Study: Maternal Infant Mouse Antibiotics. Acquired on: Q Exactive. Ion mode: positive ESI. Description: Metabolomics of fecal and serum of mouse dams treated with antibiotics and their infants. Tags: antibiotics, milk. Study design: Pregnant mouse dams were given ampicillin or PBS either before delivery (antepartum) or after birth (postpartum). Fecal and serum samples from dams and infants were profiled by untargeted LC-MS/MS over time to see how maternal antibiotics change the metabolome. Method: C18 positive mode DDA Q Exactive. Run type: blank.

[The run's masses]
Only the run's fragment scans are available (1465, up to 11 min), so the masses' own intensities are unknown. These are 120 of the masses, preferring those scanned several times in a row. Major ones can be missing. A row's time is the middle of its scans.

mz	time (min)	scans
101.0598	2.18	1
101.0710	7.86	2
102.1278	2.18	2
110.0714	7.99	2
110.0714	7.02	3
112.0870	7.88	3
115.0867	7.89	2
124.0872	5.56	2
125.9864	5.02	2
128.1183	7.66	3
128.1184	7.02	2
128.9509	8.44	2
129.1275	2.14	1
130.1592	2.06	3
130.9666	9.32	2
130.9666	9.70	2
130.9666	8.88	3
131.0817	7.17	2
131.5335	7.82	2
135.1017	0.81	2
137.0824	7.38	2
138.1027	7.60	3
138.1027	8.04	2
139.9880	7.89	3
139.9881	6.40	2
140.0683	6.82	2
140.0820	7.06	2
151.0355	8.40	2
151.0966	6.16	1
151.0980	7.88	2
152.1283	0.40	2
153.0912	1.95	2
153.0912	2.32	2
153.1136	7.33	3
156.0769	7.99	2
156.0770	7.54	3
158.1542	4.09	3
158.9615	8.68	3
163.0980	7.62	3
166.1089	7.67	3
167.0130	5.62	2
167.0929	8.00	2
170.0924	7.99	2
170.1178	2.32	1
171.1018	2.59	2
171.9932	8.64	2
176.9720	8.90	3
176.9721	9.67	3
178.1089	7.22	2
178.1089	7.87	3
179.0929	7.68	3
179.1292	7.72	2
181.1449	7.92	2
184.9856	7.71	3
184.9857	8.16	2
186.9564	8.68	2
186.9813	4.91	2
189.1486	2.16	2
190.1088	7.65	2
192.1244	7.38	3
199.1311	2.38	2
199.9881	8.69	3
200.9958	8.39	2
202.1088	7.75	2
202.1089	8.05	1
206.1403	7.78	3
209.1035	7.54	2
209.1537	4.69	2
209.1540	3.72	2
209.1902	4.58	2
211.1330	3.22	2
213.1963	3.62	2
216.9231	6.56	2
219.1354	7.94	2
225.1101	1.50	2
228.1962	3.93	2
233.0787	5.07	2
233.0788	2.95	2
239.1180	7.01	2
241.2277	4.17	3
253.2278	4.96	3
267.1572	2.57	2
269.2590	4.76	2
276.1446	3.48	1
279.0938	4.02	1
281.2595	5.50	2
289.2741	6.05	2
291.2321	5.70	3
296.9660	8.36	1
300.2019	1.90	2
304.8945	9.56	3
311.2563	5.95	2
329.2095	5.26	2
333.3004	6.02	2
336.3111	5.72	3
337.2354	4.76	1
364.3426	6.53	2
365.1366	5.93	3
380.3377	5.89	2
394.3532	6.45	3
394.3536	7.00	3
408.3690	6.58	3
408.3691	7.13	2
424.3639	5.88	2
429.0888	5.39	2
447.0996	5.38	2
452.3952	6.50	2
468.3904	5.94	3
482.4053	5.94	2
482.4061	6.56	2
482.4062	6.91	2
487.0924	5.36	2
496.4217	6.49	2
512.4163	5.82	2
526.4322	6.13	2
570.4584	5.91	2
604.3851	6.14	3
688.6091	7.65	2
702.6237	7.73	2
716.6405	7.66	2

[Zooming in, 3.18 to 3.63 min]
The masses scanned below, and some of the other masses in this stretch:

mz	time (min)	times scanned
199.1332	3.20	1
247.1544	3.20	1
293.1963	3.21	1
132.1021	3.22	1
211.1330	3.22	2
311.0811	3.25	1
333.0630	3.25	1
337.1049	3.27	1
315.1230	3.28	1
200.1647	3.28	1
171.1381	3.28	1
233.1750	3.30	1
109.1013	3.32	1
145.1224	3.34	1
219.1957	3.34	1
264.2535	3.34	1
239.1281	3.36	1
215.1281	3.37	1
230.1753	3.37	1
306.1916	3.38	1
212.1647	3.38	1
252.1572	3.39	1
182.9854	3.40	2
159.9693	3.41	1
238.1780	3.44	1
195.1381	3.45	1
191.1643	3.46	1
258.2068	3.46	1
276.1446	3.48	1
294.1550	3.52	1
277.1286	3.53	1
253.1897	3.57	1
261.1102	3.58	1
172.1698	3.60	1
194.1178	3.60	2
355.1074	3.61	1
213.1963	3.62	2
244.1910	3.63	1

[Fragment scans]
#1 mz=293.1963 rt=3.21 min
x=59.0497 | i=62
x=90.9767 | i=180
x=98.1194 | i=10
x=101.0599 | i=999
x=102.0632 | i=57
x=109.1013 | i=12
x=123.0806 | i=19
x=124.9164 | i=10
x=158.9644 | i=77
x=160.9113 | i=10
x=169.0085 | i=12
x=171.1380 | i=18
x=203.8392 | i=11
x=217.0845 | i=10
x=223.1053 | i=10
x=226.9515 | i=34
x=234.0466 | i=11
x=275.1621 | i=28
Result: Fragment formulas: 101.0599 C5H9O2+, 59.0497 C3H7O+. C14H29O6+; most likely C14H28O6 as [M+H]+. No structure assigned. Confidence 0.76.

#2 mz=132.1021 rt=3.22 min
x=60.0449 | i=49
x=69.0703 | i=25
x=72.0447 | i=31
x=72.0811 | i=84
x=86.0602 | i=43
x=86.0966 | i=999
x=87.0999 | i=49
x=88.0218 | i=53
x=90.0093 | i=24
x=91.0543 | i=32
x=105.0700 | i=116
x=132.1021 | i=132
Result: [M+H]+ of C6H13NO2; a weak lead is Leucine, CC(C)CC(N)C(=O)O or something close to it. Confidence 0.68.

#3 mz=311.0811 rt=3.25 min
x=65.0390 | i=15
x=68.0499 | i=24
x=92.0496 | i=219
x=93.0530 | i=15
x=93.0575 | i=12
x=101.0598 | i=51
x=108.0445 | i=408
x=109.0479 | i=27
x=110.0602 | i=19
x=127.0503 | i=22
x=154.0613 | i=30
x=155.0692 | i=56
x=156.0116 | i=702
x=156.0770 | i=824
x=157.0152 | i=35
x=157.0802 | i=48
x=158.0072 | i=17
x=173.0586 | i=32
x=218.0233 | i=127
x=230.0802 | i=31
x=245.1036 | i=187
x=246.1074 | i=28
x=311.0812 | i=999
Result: [M+H]+, C12H14N4O4S, Nc1ccc(S(=O)(=O)Nc2cc(OC)nc(OC)n2)cc1, Sulfadimethoxine [level 2] The spectrum does not separate it from Sulfadoxine (COc1ncnc(NS(=O)(=O)c2ccc(N)cc2)c1OC).

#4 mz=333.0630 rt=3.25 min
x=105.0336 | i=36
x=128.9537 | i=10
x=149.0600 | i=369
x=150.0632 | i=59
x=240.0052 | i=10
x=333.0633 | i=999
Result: Appears at about the same time as scan 3, and the two masses fit one molecule, C12H14N4O4S, as [M+H]+ there and [M+Na]+ here. [M+Na]+ of C12H14N4O4S, probably Sulfadimethoxine, COc1cc(NS(=O)(=O)c2ccc(N)cc2)nc(OC)n1. Another ion of the same compound would help confirm this. Confidence 0.74.

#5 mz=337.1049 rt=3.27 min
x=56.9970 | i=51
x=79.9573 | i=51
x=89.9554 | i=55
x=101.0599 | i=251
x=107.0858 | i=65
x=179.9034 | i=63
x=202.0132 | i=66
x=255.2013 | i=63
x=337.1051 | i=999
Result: Assigned product ions: 107.0858 C8H11+, 101.0599 C5H9O2+, 56.9970 C2HO2+. C18H18NaO5+; most likely C18H18O5 as [M+Na]+. No structure assigned. Confidence 0.74.

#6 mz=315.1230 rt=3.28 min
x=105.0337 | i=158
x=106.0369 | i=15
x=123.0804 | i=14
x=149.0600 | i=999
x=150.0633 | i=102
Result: [M+H]+ of C18H18O5, probably Diethylene glycol dibenzoate, O=C(OCCOCCOC(=O)c1ccccc1)c1ccccc1. Confidence 0.84.
Structure candidates for C18H18O5 [M+H]+, most likely first:
- Diethylene glycol dibenzoate, O=C(OCCOCCOC(=O)c1ccccc1)c1ccccc1: 0.84
- something else: 0.16

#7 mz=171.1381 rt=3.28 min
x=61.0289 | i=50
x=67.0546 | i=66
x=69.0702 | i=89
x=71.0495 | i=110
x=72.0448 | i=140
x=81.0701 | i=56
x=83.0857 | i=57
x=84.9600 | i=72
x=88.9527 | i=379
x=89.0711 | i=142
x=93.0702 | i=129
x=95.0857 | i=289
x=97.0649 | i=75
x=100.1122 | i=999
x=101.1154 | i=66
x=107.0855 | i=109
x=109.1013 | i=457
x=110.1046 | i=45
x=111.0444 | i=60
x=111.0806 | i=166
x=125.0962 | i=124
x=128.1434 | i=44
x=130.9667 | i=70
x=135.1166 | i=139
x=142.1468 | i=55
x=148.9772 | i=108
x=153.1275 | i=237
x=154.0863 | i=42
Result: C10H19O2+; most likely C10H18O2 as [M+H]+. No structure assigned.

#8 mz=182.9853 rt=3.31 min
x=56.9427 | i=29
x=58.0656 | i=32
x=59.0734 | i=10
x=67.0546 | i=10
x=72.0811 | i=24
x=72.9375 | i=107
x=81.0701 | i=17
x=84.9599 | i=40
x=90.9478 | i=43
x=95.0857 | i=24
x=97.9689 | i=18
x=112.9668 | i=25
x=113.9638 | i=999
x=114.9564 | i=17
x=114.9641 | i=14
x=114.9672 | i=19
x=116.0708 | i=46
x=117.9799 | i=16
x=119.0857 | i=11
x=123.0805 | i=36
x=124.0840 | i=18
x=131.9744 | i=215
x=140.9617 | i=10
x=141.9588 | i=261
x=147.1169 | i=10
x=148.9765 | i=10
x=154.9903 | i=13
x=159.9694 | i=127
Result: Reads as inorganic or metal-containing ion. Confidence 0.80.

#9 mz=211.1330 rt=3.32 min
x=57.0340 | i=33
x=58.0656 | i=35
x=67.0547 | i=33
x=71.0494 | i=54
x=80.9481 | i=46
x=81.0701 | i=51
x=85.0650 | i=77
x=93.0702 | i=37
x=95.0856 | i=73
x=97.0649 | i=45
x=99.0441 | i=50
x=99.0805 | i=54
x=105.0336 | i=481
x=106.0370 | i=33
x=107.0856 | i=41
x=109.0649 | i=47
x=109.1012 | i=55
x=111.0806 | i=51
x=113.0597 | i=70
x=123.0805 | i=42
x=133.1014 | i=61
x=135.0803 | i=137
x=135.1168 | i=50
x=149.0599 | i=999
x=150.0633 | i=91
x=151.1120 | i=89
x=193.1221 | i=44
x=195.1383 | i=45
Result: The ion is C12H19O3+. A better scan would help confirm this. Confidence 0.98.

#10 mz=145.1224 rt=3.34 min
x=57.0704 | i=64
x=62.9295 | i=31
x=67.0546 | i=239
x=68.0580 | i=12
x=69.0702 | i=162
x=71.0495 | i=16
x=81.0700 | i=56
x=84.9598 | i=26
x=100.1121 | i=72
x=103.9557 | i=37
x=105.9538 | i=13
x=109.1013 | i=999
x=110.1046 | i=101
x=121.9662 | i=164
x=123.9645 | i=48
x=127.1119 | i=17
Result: Assigned product ions: 109.1013 C8H13+, 67.0546 C5H7+. C8H17O2+; most likely C8H16O2 as [M+H]+. No structure assigned. Confidence 0.89.

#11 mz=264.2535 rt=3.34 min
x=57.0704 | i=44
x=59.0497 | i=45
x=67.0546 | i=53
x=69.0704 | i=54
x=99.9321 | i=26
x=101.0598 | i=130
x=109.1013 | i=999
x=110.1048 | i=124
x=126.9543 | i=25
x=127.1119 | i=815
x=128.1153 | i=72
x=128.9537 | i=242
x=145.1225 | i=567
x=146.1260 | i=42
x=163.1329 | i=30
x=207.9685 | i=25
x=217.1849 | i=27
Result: Peaks explained: 127.1119 C8H15O+, 109.1013 C8H13+. C14H34NO3+; most likely C14H30O3 as [M+NH4]+. No structure assigned. Confidence 0.87.

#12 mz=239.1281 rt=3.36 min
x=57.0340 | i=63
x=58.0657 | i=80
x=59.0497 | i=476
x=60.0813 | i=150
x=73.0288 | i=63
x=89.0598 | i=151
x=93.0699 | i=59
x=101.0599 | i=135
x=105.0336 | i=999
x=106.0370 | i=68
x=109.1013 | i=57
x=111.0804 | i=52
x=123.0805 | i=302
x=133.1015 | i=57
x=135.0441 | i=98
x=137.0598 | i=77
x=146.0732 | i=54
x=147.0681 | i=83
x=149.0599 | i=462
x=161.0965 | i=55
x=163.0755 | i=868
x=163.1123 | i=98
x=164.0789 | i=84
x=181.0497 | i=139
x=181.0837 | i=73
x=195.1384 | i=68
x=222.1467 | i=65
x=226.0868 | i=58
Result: Fragment formulas: 163.0755 C10H11O2+, 149.0599 C9H9O2+, 105.0336 C7H5O+, 59.0497 C3H7O+. Tentative composition C13H19O4+. Confidence 0.71.

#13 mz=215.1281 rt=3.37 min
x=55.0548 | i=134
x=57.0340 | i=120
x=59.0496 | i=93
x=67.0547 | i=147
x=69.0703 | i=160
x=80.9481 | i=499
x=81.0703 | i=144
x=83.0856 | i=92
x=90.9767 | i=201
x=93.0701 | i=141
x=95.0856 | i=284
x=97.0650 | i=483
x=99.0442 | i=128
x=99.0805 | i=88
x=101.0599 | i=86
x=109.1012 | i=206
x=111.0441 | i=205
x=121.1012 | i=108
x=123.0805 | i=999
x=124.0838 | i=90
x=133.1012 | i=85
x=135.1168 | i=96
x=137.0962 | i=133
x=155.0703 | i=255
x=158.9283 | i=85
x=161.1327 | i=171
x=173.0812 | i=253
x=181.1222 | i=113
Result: C11H19O4+; most likely C11H18O4 as [M+H]+. No structure assigned. Confidence 0.76.
Structure candidates for C11H18O4 [M+H]+, most likely first:
- COC1OC2(C)CC3CCCCC31OO2: 0.12
- something else: 0.88

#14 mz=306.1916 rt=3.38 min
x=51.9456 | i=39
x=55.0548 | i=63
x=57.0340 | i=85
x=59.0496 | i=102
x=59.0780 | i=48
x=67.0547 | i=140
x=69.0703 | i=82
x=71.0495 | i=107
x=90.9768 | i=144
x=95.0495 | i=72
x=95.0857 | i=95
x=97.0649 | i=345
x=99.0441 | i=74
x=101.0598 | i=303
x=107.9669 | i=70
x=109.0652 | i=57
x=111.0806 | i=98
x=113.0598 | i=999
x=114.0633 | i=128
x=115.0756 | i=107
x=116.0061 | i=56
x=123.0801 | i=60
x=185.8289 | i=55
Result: C14H28NO6+; most likely C14H24O6 as [M+NH4]+. No structure assigned. Confidence 0.95.

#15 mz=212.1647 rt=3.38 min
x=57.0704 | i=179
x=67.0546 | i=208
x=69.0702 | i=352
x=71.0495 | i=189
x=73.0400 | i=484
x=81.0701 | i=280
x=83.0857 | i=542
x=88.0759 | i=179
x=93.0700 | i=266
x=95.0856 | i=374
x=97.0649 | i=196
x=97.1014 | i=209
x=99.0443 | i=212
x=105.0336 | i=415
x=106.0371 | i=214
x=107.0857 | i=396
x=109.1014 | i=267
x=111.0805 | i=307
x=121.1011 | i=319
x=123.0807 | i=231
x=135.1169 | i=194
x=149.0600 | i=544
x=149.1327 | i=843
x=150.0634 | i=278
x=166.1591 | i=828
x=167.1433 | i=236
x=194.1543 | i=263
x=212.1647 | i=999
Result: Fragment formulas: 166.1591 C11H20N+, 149.1327 C11H17+, 83.0857 C6H11+. The ion is C12H22NO2+. Confidence 1.00.

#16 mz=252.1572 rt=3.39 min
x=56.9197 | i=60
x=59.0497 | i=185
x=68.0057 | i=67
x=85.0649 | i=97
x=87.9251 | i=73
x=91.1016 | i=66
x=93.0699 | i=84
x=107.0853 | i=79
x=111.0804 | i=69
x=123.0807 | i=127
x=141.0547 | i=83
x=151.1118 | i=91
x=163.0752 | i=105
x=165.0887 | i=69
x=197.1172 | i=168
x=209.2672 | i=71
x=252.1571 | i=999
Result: The ion is C12H23NNaO3+. Another ion of the same compound would help confirm this. Confidence 0.96.

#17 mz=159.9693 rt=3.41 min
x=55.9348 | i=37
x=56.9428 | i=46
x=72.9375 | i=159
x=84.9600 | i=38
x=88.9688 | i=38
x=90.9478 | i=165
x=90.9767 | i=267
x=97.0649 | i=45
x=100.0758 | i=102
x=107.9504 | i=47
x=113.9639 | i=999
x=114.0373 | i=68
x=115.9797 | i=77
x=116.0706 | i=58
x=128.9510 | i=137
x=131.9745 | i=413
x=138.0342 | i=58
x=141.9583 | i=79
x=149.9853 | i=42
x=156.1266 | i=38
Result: Reads as inorganic or metal-containing ion. Confidence 0.80.

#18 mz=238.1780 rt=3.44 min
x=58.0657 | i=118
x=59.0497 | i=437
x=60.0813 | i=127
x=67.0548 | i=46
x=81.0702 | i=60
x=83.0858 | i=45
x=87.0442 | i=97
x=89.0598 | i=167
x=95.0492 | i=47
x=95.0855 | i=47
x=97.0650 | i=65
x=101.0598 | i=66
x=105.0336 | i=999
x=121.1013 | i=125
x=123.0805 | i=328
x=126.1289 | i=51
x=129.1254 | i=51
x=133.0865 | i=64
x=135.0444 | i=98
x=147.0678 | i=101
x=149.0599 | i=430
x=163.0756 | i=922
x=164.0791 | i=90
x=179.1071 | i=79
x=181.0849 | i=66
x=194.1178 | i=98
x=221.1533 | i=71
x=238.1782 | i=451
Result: The ion is C12H25NNaO2+. Another ion of the same compound would help confirm this.

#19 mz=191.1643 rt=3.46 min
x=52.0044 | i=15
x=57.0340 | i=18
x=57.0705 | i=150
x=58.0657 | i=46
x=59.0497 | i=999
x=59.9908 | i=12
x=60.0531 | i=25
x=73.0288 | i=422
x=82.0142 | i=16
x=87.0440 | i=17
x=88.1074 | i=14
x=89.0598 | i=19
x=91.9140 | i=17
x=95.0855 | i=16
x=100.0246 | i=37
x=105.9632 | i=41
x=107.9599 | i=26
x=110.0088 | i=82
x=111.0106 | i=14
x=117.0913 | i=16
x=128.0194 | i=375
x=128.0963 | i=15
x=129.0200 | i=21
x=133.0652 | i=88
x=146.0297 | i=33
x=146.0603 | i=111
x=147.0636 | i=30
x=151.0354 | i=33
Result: C10H23O3+; most likely C10H22O3 as [M+H]+. No structure assigned. Confidence 0.86.

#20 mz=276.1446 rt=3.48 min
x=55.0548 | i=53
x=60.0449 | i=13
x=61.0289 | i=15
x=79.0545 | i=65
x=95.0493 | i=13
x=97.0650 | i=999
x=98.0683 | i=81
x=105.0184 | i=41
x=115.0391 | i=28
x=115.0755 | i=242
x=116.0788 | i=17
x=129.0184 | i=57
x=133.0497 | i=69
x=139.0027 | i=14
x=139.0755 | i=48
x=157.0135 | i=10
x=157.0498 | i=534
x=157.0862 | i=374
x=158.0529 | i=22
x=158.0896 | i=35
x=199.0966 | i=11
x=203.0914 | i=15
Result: C12H22NO6+; most likely C12H18O6 as [M+NH4]+. No structure assigned. Confidence 0.73.

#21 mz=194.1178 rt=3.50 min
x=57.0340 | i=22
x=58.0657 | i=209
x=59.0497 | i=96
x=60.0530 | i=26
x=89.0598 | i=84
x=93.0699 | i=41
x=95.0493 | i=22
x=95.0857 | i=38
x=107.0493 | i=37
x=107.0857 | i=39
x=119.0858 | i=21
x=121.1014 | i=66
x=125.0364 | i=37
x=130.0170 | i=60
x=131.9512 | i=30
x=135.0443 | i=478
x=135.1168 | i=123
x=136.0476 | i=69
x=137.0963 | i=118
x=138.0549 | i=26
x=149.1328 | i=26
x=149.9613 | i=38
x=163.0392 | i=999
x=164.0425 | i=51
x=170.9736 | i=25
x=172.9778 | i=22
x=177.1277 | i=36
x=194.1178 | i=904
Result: C11H16NO2+; most likely C11H15NO2 as [M+H]+. No structure assigned.

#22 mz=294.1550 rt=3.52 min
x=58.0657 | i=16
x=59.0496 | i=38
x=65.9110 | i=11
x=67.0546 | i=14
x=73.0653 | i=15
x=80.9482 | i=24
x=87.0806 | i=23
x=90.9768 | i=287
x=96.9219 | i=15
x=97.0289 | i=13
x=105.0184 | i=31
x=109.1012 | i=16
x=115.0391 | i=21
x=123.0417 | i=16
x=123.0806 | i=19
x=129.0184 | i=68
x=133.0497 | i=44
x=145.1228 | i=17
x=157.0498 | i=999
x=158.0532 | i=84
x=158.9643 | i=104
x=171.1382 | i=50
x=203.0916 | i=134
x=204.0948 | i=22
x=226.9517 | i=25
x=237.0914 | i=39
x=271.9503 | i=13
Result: Assigned ions: 203.0916 C9H15O5+, 171.1382 C10H19O2+, 157.0498 C7H9O4+, 129.0184 C5H5O4+. [M+NH4]+ of C12H20O7, probably Triethyl citrate, CCOC(=O)CC(O)(CC(=O)OCC)C(=O)OCC. Confidence 0.88.
Structure candidates for C12H20O7 [M+NH4]+, most likely first:
- Triethyl citrate, CCOC(=O)CC(O)(CC(=O)OCC)C(=O)OCC: 0.88
- something else: 0.12

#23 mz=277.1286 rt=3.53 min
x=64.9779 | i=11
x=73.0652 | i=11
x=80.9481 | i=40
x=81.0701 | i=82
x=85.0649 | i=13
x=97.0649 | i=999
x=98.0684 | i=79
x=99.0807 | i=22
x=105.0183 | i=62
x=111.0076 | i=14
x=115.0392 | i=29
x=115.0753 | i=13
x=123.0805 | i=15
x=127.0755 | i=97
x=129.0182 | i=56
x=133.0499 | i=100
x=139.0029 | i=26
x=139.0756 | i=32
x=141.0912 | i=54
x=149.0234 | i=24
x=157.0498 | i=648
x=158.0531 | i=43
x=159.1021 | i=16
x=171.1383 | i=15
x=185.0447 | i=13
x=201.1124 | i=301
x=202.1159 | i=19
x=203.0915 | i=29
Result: [M+H]+ of C12H20O7; a weak lead is Triethyl citrate, CCOC(=O)CC(O)(CC(=O)OCC)C(=O)OCC or something close to it. Confidence 0.69.
Structure candidates for C12H20O7 [M+H]+, most likely first:
- Triethyl citrate, CCOC(=O)CC(O)(CC(=O)OCC)C(=O)OCC: 0.28
- something else: 0.72

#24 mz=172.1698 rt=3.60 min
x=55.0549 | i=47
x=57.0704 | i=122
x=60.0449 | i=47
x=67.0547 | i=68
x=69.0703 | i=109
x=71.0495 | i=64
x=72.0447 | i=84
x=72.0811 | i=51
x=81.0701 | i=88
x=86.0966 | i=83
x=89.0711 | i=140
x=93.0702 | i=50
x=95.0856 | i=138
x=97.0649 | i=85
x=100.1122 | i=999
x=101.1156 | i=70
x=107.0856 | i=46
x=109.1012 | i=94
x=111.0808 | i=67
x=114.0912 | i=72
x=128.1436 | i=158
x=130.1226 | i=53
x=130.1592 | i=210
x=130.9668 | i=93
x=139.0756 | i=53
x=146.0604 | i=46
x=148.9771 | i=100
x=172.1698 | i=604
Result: C10H22NO+; most likely C10H21NO as [M+H]+. No structure assigned. Confidence 0.87.
Structure candidates for C10H21NO [M+H]+, most likely first:
- N,N-Dibutylacetamide, CCCCN(CCCC)C(C)=O: 0.17
- something else: 0.83

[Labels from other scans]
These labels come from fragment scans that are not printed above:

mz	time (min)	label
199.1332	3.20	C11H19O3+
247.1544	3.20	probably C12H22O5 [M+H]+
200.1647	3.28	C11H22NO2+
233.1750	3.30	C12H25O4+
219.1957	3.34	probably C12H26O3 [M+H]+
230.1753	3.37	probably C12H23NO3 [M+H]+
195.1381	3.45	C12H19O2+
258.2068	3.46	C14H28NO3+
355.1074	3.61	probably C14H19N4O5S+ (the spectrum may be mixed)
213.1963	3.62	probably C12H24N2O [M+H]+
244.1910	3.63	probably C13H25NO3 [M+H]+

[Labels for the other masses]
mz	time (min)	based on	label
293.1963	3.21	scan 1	probably C14H28O6 [M+H]+
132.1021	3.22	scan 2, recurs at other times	tentatively Leucine or an isomer, C6H13NO2 [M+H]+ (perhaps background, or a peak's tail)
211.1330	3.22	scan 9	probably C12H19O3+
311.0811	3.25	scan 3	putatively Sulfadimethoxine or an isomer, C12H14N4O4S [M+H]+, often an added standard
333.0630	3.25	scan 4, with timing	probably [M+Na]+ of the molecule that gives 311.0811 (putatively Sulfadimethoxine or an isomer), often an added standard
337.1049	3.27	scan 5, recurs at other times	probably C18H18O5 [M+Na]+ (perhaps background, or a peak's tail)
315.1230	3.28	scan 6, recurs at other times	likely Diethylene glycol dibenzoate, C18H18O5 [M+H]+, usually a lab contaminant (perhaps background, or a peak's tail)
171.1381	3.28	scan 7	probably C10H18O2 [M+H]+
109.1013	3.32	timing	probably [M+H-2H2O]+ of the molecule that gives 145.1224 (C8H16O2)
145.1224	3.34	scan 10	probably C8H16O2 [M+H]+
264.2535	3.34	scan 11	probably C14H30O3 [M+NH4]+
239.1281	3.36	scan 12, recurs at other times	tentatively C13H19O4+ (perhaps background, or a peak's tail)
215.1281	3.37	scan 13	probably C11H18O4 [M+H]+
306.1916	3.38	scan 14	probably C14H24O6 [M+NH4]+
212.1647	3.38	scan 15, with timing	probably [M+H-H2O]+ of the molecule that gives 230.1753 (C12H23NO3)
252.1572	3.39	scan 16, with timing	probably [M+Na]+ of the molecule that gives 230.1753 (C12H23NO3)
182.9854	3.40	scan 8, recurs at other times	probably an inorganic or metal-containing ion (perhaps background, or a peak's tail)
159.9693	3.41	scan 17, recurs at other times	probably an inorganic or metal-containing ion (perhaps background, or a peak's tail)
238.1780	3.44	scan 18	probably C12H25NNaO2+
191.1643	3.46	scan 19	probably C10H22O3 [M+H]+
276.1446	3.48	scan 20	probably C12H18O6 [M+NH4]+
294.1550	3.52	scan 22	likely Triethyl citrate, C12H20O7 [M+NH4]+, usually a lab contaminant
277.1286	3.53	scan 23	tentatively Triethyl citrate or an isomer, C12H20O7 [M+H]+, usually a lab contaminant
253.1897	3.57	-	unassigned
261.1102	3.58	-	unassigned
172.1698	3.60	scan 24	probably C10H21NO [M+H]+
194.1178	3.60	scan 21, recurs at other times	probably C11H15NO2 [M+H]+ (perhaps background, or a peak's tail)

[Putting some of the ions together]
- At 3.25 min, 2 masses probably come from one molecule, putatively Sulfadimethoxine or an isomer (C12H14N4O4S), often an added standard: 311.0811 [M+H]+ and 333.0630 [M+Na]+.
- At 3.34 min, 2 masses probably come from one molecule, C8H16O2: 145.1224 [M+H]+ and 109.1013 [M+H-2H2O]+.
- At 3.37 min, 3 masses probably come from one molecule, C12H23NO3: 230.1753 [M+H]+, 252.1572 [M+Na]+ and 212.1647 [M+H-H2O]+.